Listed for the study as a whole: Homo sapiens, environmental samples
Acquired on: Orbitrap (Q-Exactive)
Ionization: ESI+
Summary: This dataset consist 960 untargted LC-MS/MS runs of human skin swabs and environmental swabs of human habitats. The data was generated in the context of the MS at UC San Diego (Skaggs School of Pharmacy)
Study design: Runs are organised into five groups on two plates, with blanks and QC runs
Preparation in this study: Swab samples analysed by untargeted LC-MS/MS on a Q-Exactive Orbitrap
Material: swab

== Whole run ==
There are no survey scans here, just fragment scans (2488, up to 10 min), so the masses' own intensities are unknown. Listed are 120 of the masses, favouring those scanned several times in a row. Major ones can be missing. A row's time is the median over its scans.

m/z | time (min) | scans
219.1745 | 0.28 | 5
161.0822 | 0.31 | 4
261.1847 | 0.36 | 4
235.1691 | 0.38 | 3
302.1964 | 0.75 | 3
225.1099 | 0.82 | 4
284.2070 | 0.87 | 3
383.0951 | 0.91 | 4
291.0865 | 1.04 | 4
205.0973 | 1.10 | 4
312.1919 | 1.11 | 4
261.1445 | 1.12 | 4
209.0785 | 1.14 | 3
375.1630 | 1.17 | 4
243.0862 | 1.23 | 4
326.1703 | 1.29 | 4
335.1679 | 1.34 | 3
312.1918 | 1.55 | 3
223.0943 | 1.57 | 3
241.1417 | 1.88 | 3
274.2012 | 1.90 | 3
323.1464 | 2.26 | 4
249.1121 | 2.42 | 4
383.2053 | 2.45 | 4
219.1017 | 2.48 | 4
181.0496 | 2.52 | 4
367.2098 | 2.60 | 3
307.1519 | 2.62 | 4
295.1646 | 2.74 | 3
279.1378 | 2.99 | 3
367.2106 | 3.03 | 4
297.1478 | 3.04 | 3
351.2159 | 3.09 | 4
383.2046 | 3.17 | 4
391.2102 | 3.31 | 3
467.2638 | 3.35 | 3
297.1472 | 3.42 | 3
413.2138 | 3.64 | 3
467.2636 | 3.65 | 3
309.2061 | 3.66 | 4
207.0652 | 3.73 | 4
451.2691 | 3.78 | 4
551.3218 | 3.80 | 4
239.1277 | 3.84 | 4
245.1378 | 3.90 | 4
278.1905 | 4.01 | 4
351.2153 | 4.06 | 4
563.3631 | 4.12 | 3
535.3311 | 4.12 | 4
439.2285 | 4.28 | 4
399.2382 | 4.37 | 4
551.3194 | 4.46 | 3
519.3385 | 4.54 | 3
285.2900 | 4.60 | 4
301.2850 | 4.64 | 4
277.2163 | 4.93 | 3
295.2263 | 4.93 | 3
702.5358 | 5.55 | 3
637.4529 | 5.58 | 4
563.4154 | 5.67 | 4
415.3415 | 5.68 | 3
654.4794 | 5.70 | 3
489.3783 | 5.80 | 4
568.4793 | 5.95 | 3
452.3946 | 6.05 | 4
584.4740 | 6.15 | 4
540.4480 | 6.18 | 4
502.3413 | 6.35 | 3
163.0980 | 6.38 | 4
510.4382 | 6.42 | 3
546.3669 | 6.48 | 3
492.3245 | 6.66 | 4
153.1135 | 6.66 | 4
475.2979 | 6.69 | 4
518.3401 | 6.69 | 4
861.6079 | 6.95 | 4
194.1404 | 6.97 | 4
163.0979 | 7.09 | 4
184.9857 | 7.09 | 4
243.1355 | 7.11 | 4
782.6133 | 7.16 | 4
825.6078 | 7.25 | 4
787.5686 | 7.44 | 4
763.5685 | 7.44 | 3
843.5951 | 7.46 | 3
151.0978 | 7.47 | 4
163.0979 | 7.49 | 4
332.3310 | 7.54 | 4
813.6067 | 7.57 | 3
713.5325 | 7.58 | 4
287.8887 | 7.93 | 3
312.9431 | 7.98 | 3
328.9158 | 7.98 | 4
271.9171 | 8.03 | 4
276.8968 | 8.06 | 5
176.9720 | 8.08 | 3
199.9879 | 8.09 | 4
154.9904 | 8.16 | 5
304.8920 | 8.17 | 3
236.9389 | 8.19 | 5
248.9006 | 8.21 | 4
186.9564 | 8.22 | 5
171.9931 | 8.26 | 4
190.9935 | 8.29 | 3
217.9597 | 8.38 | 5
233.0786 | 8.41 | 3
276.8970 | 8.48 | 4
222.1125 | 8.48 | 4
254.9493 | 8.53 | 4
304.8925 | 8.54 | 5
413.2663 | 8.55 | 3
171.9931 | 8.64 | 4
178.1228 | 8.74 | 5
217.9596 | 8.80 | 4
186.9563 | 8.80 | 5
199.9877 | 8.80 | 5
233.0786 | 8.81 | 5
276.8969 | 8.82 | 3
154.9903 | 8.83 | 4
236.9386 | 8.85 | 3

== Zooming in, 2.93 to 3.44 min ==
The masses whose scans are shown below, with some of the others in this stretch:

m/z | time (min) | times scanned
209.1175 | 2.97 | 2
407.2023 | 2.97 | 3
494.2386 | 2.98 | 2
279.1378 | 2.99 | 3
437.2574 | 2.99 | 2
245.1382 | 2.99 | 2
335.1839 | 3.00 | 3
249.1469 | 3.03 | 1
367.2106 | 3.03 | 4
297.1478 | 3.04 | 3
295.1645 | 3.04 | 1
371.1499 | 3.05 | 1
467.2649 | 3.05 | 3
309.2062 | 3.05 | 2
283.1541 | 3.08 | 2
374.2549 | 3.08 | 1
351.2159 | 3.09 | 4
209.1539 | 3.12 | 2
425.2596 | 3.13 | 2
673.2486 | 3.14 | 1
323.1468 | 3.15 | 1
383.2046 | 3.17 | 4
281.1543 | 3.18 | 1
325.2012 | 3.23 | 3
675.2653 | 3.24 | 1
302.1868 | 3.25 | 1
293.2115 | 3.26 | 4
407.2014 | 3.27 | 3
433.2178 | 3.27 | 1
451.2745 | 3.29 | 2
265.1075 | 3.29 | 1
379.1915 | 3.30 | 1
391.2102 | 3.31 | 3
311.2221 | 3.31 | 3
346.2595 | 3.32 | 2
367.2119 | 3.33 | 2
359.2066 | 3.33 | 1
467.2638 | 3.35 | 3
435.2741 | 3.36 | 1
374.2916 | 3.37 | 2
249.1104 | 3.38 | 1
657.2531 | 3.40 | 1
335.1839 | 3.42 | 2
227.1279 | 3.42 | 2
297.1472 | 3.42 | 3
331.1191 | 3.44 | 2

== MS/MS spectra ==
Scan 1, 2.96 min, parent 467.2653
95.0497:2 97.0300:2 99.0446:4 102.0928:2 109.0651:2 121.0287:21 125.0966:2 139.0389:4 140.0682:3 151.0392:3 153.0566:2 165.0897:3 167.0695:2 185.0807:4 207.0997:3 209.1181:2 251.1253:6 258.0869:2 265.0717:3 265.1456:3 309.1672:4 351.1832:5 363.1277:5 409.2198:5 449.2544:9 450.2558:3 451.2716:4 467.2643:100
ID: Neutral losses: H2O to 449.2544. Candidate ion formulas, none certain: C26H35N4O4+, score 0.67. If right, neutral C26H34N4O4, [M+H]+. If C26H35N4O4+: assigned ions: 449.2544 C26H33N4O3+, 265.1456 C16H17N4+, 265.0717 C14H9N4O2+, 258.0869 C13H12N3O3+, 209.1181 C12H17O3+, 185.0807 C9H13O4+, 167.0695 C9H11O3+, 151.0392 C8H7O3+, 139.0389 C7H7O3+, 125.0966 C8H13O+, 121.0287 C7H5O2+, 109.0651 C7H9O+, 99.0446 C5H7O2+, 95.0497 C6H7O+. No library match.

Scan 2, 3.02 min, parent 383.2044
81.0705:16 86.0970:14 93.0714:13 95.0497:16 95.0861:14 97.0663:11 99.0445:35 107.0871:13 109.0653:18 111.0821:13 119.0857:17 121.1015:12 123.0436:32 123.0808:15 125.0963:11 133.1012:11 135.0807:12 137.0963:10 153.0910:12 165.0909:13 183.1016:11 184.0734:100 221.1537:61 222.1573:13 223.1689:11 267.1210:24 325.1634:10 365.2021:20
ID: Low-mass fragments fit 137.0963 C9H13O+, 135.0807 C9H11O+, 133.1012 C10H13+, 125.0963 C8H13O+, 123.0808 C8H11O+, 121.1015 C9H13+, 119.0857 C9H11+, 109.0653 C7H9O+, 99.0445 C5H7O2+, 95.0861 C7H11+, 95.0497 C6H7O+, 86.0970 C5H12N+, 81.0705 C6H9+. No formula scored well. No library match.

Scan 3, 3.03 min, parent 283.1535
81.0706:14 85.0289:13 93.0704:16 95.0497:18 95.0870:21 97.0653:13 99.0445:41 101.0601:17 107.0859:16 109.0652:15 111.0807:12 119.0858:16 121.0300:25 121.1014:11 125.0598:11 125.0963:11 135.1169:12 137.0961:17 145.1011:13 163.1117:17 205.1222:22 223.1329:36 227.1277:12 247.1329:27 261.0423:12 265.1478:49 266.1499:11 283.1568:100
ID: Neutral losses: 2 H2O to 247.1329, C2H4O2 to 223.1329, C6H10O4 to 137.0961, C6H10O5 to 121.1014. Low-mass fragments fit 145.1011 C11H13+, 135.1169 C10H15+, 125.0963 C8H13O+, 125.0598 C7H9O2+, 121.1014 C9H13+, 119.0858 C9H11+, 111.0807 C7H11O+, 109.0652 C7H9O+, 107.0859 C8H11+, 101.0601 C5H9O2+, 99.0445 C5H7O2+, 97.0653 C6H9O+, 95.0497 C6H7O+, 93.0704 C7H9+, 85.0289 C4H5O2+, 81.0706 C6H9+. No formula scored well. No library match.

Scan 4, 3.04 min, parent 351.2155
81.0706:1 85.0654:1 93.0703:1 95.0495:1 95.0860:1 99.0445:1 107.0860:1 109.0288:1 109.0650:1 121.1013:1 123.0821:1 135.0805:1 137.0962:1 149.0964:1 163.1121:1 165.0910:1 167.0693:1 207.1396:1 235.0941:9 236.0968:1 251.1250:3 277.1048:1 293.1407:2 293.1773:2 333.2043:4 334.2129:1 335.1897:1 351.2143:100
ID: Ion formula probably C18H32NaO5+.
Peak assignments:
  81.0706 C6H9+
  85.0654 C5H9O+
  93.0703 C7H9+
  95.0495 C6H7O+
  95.0860 C7H11+
  99.0445 C5H7O2+
  107.0860 C8H11+
  109.0288 C6H5O2+
  109.0650 C7H9O+
  121.1013 C9H13+
  135.0805 C9H11O+
  137.0962 C9H13O+
  149.0964 C10H13O+
  163.1121 C11H15O+
  165.0910 C10H13O2+
  235.0941 C11H16NaO4+
  251.1250 C12H20NaO4+
  333.2043 C18H30NaO4+ (H2O lost)
  351.2143 C18H32NaO5+ (precursor)

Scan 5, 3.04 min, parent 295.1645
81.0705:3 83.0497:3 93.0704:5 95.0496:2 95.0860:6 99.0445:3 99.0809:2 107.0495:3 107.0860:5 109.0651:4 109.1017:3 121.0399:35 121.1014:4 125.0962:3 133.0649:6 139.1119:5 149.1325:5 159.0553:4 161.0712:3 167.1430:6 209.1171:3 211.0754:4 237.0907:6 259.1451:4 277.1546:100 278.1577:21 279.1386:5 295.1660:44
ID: Likely metal adduct ion.

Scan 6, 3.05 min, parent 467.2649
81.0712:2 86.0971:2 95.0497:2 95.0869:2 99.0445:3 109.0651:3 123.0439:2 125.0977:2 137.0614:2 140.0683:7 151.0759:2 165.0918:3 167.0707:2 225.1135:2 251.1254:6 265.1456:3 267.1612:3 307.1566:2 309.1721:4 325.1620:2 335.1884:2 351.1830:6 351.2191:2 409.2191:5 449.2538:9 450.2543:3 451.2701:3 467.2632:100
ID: Neutral losses: H2O to 449.2538. Low-mass fragments fit 165.0918 C10H13O2+, 151.0759 C9H11O2+, 109.0651 C7H9O+, 99.0445 C5H7O2+, 95.0497 C6H7O+, 86.0971 C5H12N+. Possible markers: 86.0971 (leucine or isoleucine immonium). No formula scored well. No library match.

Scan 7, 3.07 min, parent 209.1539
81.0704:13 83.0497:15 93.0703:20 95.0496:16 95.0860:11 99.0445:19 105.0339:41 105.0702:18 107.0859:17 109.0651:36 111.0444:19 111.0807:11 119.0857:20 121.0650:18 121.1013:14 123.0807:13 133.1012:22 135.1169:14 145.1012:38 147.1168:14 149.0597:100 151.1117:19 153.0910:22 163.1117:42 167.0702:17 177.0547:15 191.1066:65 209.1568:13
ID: Likely formula C13H20O2 ([M+H]+, ion C13H21O2+).
Peak assignments:
  81.0704 C6H9+
  83.0497 C5H7O+
  93.0703 C7H9+
  95.0496 C6H7O+
  95.0860 C7H11+
  99.0445 C5H7O2+
  105.0339 C7H5O+
  105.0702 C8H9+
  107.0859 C8H11+
  109.0651 C7H9O+
  111.0444 C6H7O2+ (C7H14 lost)
  111.0807 C7H11O+ (C6H10O lost)
  119.0857 C9H11+ (C4H10O2 lost)
  121.0650 C8H9O+ (C5H12O lost)
  121.1013 C9H13+ (C4H8O2 lost)
  123.0807 C8H11O+ (C5H10O lost)
  133.1012 C10H13+ (C3H8O2 lost)
  135.1169 C10H15+ (C3H6O2 lost)
  145.1012 C11H13+
  147.1168 C11H15+ (C2H6O2 lost)
  151.1117 C10H15O+ (C3H6O lost)
  153.0910 C9H13O2+ (C4H8 lost)
  163.1117 C11H15O+ (C2H6O lost)

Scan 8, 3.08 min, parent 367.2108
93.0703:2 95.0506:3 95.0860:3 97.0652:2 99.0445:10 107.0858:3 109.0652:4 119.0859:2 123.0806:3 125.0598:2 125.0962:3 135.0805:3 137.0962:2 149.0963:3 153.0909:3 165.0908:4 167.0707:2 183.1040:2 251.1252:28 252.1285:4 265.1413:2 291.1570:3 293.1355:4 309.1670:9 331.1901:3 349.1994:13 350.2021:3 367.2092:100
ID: Probably not a sample metabolite as such: magnesium adduct ion, MgC16H36O5Cl+.

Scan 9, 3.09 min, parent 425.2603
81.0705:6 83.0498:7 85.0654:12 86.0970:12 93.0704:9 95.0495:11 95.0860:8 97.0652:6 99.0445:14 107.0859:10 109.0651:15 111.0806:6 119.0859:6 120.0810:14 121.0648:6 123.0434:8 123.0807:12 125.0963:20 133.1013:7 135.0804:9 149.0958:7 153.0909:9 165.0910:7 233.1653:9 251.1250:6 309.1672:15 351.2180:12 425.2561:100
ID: Low-mass fragments fit 133.1013 C10H13+, 125.0963 C8H13O+, 123.0807 C8H11O+, 120.0810 C8H10N+, 119.0859 C9H11+, 111.0806 C7H11O+, 109.0651 C7H9O+, 107.0859 C8H11+, 99.0445 C5H7O2+, 97.0652 C6H9O+, 95.0860 C7H11+, 95.0495 C6H7O+, 93.0704 C7H9+, 86.0970 C5H12N+, 85.0654 C5H9O+, 83.0498 C5H7O+, 81.0705 C6H9+. Possible markers: 120.0810 (phenylalanine immonium), 86.0970 (leucine or isoleucine immonium). No formula scored well. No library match.

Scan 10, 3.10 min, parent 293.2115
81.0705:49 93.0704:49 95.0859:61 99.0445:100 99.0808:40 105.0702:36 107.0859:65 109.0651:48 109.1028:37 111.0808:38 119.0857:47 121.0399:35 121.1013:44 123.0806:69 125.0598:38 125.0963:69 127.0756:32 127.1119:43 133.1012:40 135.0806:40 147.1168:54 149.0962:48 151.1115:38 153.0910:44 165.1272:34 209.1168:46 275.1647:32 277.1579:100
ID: The ion is C18H29O3+.
Peak assignments:
  81.0705 C6H9+
  93.0704 C7H9+
  95.0859 C7H11+
  99.0445 C5H7O2+
  99.0808 C6H11O+
  105.0702 C8H9+
  107.0859 C8H11+
  109.0651 C7H9O+
  111.0808 C7H11O+
  119.0857 C9H11+
  121.1013 C9H13+
  123.0806 C8H11O+
  125.0598 C7H9O2+
  125.0963 C8H13O+
  127.0756 C7H11O2+
  127.1119 C8H15O+
  133.1012 C10H13+
  135.0806 C9H11O+
  147.1168 C11H15+
  149.0962 C10H13O+
  151.1115 C10H15O+
  153.0910 C9H13O2+
  165.1272 C11H17O+
  209.1168 C12H17O3+ (C6H12 lost)

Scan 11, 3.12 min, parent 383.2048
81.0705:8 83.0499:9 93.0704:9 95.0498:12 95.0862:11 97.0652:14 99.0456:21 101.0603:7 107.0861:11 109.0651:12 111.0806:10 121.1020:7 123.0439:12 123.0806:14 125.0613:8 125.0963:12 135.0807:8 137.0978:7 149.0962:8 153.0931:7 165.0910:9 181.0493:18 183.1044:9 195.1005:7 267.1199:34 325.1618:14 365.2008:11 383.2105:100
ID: Low-mass fragments fit 149.0962 C10H13O+, 135.0807 C9H11O+, 125.0963 C8H13O+, 123.0806 C8H11O+, 121.1020 C9H13+, 111.0806 C7H11O+, 109.0651 C7H9O+, 107.0861 C8H11+, 101.0603 C5H9O2+, 97.0652 C6H9O+, 95.0862 C7H11+, 95.0498 C6H7O+, 93.0704 C7H9+, 83.0499 C5H7O+, 81.0705 C6H9+. No formula scored well. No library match.

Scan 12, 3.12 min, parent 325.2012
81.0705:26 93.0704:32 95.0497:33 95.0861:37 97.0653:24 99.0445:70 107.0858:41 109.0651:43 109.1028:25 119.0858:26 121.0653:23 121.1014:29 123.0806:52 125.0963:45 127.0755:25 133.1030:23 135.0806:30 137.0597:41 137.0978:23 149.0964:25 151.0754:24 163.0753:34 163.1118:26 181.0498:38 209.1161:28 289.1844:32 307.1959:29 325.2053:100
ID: Candidate ion formulas, none certain: C18H29O5+, score 0.69. If C18H29O5+: assigned ions: 181.0498 C9H9O4+, 163.1118 C11H15O+, 163.0753 C10H11O2+, 151.0754 C9H11O2+, 149.0964 C10H13O+, 137.0597 C8H9O2+, 135.0806 C9H11O+, 127.0755 C7H11O2+, 125.0963 C8H13O+, 123.0806 C8H11O+, 121.1014 C9H13+, 121.0653 C8H9O+, 119.0858 C9H11+, 109.0651 C7H9O+, 107.0858 C8H11+, 99.0445 C5H7O2+, 97.0653 C6H9O+, 95.0861 C7H11+, 95.0497 C6H7O+, 93.0704 C7H9+, 81.0705 C6H9+. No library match.

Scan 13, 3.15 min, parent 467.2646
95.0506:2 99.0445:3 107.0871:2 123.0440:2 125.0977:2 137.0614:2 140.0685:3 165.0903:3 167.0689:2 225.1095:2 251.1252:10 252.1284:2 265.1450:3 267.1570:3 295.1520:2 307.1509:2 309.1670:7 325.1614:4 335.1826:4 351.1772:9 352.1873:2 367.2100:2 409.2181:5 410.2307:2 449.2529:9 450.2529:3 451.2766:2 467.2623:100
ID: Neutral losses: H2O to 449.2529. Low-mass fragments fit 99.0445 C5H7O2+. No formula scored well. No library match.

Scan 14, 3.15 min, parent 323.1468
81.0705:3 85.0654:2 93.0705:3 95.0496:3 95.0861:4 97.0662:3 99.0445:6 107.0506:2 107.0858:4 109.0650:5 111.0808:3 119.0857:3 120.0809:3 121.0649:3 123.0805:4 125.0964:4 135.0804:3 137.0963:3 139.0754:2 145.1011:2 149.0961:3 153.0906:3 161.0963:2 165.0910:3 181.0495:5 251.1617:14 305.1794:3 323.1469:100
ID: Low-mass fragments fit 145.1011 C11H13+, 137.0963 C9H13O+, 125.0964 C8H13O+, 123.0805 C8H11O+, 121.0649 C8H9O+, 120.0809 C8H10N+, 119.0857 C9H11+, 111.0808 C7H11O+, 109.0650 C7H9O+, 107.0858 C8H11+, 99.0445 C5H7O2+, 95.0861 C7H11+, 95.0496 C6H7O+, 93.0705 C7H9+, 85.0654 C5H9O+, 81.0705 C6H9+. Possible markers: 120.0809 (phenylalanine immonium). No formula scored well. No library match.

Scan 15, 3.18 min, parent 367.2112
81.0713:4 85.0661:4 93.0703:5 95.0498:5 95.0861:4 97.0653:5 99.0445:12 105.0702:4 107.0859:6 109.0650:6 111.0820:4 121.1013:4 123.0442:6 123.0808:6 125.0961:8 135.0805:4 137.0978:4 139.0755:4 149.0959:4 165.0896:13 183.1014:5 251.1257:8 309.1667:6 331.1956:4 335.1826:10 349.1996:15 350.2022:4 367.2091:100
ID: Neutral losses: H2O to 349.1996. Low-mass fragments fit 135.0805 C9H11O+, 125.0961 C8H13O+, 123.0808 C8H11O+, 123.0442 C7H7O2+, 121.1013 C9H13+, 109.0650 C7H9O+, 107.0859 C8H11+, 105.0702 C8H9+, 99.0445 C5H7O2+, 97.0653 C6H9O+, 95.0861 C7H11+, 95.0498 C6H7O+, 93.0703 C7H9+. No formula scored well. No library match.

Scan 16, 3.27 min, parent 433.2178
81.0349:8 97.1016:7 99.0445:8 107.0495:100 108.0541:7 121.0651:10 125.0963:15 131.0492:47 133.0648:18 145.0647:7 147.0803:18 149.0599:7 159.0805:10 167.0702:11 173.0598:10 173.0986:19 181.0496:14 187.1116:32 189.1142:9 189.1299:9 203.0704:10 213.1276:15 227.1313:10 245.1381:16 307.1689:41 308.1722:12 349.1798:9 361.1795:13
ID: Low-mass fragments fit 125.0963 C8H13O+, 121.0651 C8H9O+, 107.0495 C7H7O+, 99.0445 C5H7O2+, 97.1016 C7H13+. No formula scored well. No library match.

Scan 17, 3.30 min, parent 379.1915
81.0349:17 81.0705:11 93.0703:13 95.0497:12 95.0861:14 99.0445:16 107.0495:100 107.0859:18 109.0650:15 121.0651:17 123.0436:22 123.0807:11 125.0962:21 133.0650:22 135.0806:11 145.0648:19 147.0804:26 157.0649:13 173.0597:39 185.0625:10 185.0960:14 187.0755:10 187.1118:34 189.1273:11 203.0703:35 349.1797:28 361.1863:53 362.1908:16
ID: Likely formula C24H26O4 ([M+H]+, ion C24H27O4+).
Ranked candidates for C24H26O4 [M+H]+:
  0.12 Estrofurate, CC(=O)Oc1ccc2c(c1)CC=C1C2CCC2(C)C1CCC2(O)c1ccoc1
  0.88 not listed
Peak assignments:
  81.0705 C6H9+
  93.0703 C7H9+
  95.0497 C6H7O+
  95.0861 C7H11+
  99.0445 C5H7O2+
  107.0495 C7H7O+
  107.0859 C8H11+
  109.0650 C7H9O+
  121.0651 C8H9O+
  123.0436 C7H7O2+
  123.0807 C8H11O+
  125.0962 C8H13O+
  133.0650 C9H9O+
  135.0806 C9H11O+
  145.0648 C10H9O+
  147.0804 C10H11O+
  157.0649 C11H9O+
  173.0597 C11H9O2+
  185.0960 C13H13O+
  187.0755 C12H11O2+
  187.1118 C13H15O+
  189.1273 C13H17O+
  203.0703 C12H11O3+
  349.1797 C23H25O3+ (CH2O lost)

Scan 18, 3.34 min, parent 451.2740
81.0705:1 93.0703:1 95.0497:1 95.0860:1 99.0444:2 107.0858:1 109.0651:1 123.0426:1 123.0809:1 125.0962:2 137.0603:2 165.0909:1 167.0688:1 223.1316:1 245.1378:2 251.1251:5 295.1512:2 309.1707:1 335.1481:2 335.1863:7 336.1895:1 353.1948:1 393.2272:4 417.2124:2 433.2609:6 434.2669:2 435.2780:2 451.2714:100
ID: Low-mass fragments fit 137.0603 C8H9O2+, 125.0962 C8H13O+, 123.0809 C8H11O+, 109.0651 C7H9O+, 107.0858 C8H11+, 99.0444 C5H7O2+, 95.0860 C7H11+, 95.0497 C6H7O+, 93.0703 C7H9+, 81.0705 C6H9+. No formula scored well. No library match.

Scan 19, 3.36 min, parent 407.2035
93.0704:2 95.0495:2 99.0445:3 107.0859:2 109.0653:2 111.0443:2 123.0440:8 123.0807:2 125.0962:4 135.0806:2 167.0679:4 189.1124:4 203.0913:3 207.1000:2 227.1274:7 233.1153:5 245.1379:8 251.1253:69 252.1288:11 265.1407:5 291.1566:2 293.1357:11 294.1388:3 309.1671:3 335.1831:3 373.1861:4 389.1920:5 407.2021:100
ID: Likely formula C20H32O7 ([M+Na]+, ion C20H32NaO7+). A better scan would help confirm this.
Peak assignments:
  99.0445 C5H7O2+
  123.0440 C7H7O2+
  125.0962 C8H13O+
  167.0679 C7H12NaO3+
  189.1124 C9H17O4+
  203.0913 C9H15O5+
  227.1274 C12H19O4+
  233.1153 C12H18NaO3+
  245.1379 C12H21O5+
  251.1253 C12H20NaO4+
  265.1407 C13H22NaO4+
  293.1357 C14H22NaO5+
  309.1671 C15H26NaO5+ (C5H6O2 lost)
  335.1831 C17H28NaO5+ (C3H4O2 lost)
  389.1920 C20H30NaO6+ (H2O lost)
  407.2021 C20H32NaO7+ (precursor)

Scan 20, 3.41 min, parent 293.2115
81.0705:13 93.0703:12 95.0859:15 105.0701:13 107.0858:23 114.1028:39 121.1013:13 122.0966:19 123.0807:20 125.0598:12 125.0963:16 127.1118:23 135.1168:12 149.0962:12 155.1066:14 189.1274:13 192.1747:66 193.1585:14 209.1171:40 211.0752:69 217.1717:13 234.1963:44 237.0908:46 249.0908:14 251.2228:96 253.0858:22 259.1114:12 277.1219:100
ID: The ion is C18H29O3+. A better scan would help confirm this.

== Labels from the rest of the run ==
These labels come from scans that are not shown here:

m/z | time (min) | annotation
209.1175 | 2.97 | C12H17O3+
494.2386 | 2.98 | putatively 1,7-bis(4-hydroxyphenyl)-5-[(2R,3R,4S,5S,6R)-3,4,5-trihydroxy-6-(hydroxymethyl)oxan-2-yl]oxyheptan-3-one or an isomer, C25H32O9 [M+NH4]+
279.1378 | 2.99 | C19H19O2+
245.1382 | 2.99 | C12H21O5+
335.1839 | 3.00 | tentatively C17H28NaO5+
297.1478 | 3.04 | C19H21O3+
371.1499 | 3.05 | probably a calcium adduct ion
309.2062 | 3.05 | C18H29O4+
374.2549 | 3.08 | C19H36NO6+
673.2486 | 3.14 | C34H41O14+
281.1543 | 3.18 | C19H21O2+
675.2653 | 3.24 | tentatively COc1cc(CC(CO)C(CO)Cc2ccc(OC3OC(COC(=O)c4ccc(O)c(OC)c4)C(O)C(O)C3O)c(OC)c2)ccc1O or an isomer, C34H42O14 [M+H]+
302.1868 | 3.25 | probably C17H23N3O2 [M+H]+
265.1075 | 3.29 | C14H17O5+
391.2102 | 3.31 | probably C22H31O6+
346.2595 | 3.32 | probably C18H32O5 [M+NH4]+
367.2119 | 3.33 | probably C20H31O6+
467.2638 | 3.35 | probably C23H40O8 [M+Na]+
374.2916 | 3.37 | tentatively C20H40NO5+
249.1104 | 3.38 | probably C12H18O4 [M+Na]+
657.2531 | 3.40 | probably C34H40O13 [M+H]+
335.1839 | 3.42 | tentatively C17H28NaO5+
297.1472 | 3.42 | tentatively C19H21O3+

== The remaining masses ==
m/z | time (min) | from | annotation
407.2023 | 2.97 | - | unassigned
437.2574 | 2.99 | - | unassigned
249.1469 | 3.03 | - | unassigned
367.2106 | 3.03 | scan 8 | probably a magnesium adduct ion
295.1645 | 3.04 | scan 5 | probably a metal adduct ion
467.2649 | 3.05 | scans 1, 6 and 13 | unassigned
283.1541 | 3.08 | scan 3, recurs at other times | unassigned (perhaps background, or a peak's tail)
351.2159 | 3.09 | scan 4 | tentatively C18H32NaO5+
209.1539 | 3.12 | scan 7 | probably C13H20O2 [M+H]+
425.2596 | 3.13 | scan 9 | unassigned
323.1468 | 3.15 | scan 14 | unassigned
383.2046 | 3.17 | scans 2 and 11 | unassigned
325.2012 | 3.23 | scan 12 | unassigned
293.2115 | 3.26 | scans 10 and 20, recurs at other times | C18H29O3+ (perhaps background, or a peak's tail)
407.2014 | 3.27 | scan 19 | probably C20H32O7 [M+Na]+
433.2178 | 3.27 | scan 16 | unassigned
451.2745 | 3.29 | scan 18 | unassigned
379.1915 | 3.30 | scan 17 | probably C24H26O4 [M+H]+
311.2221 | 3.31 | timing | probably [M+H-H2O]+ of the molecule that gives 346.2595 (C18H32O5)
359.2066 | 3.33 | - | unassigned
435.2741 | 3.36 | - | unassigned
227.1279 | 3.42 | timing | probably [M+H]+ of the molecule that gives 249.1104 (C12H18O4)
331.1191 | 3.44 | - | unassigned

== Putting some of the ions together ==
- At 3.32 min, 2 masses probably come from one molecule, C18H32O5: 346.2595 [M+NH4]+ and 311.2221 [M+H-H2O]+.
- At 3.38 min, 2 masses probably come from one molecule, C12H18O4: 249.1104 [M+Na]+ and 227.1279 [M+H]+.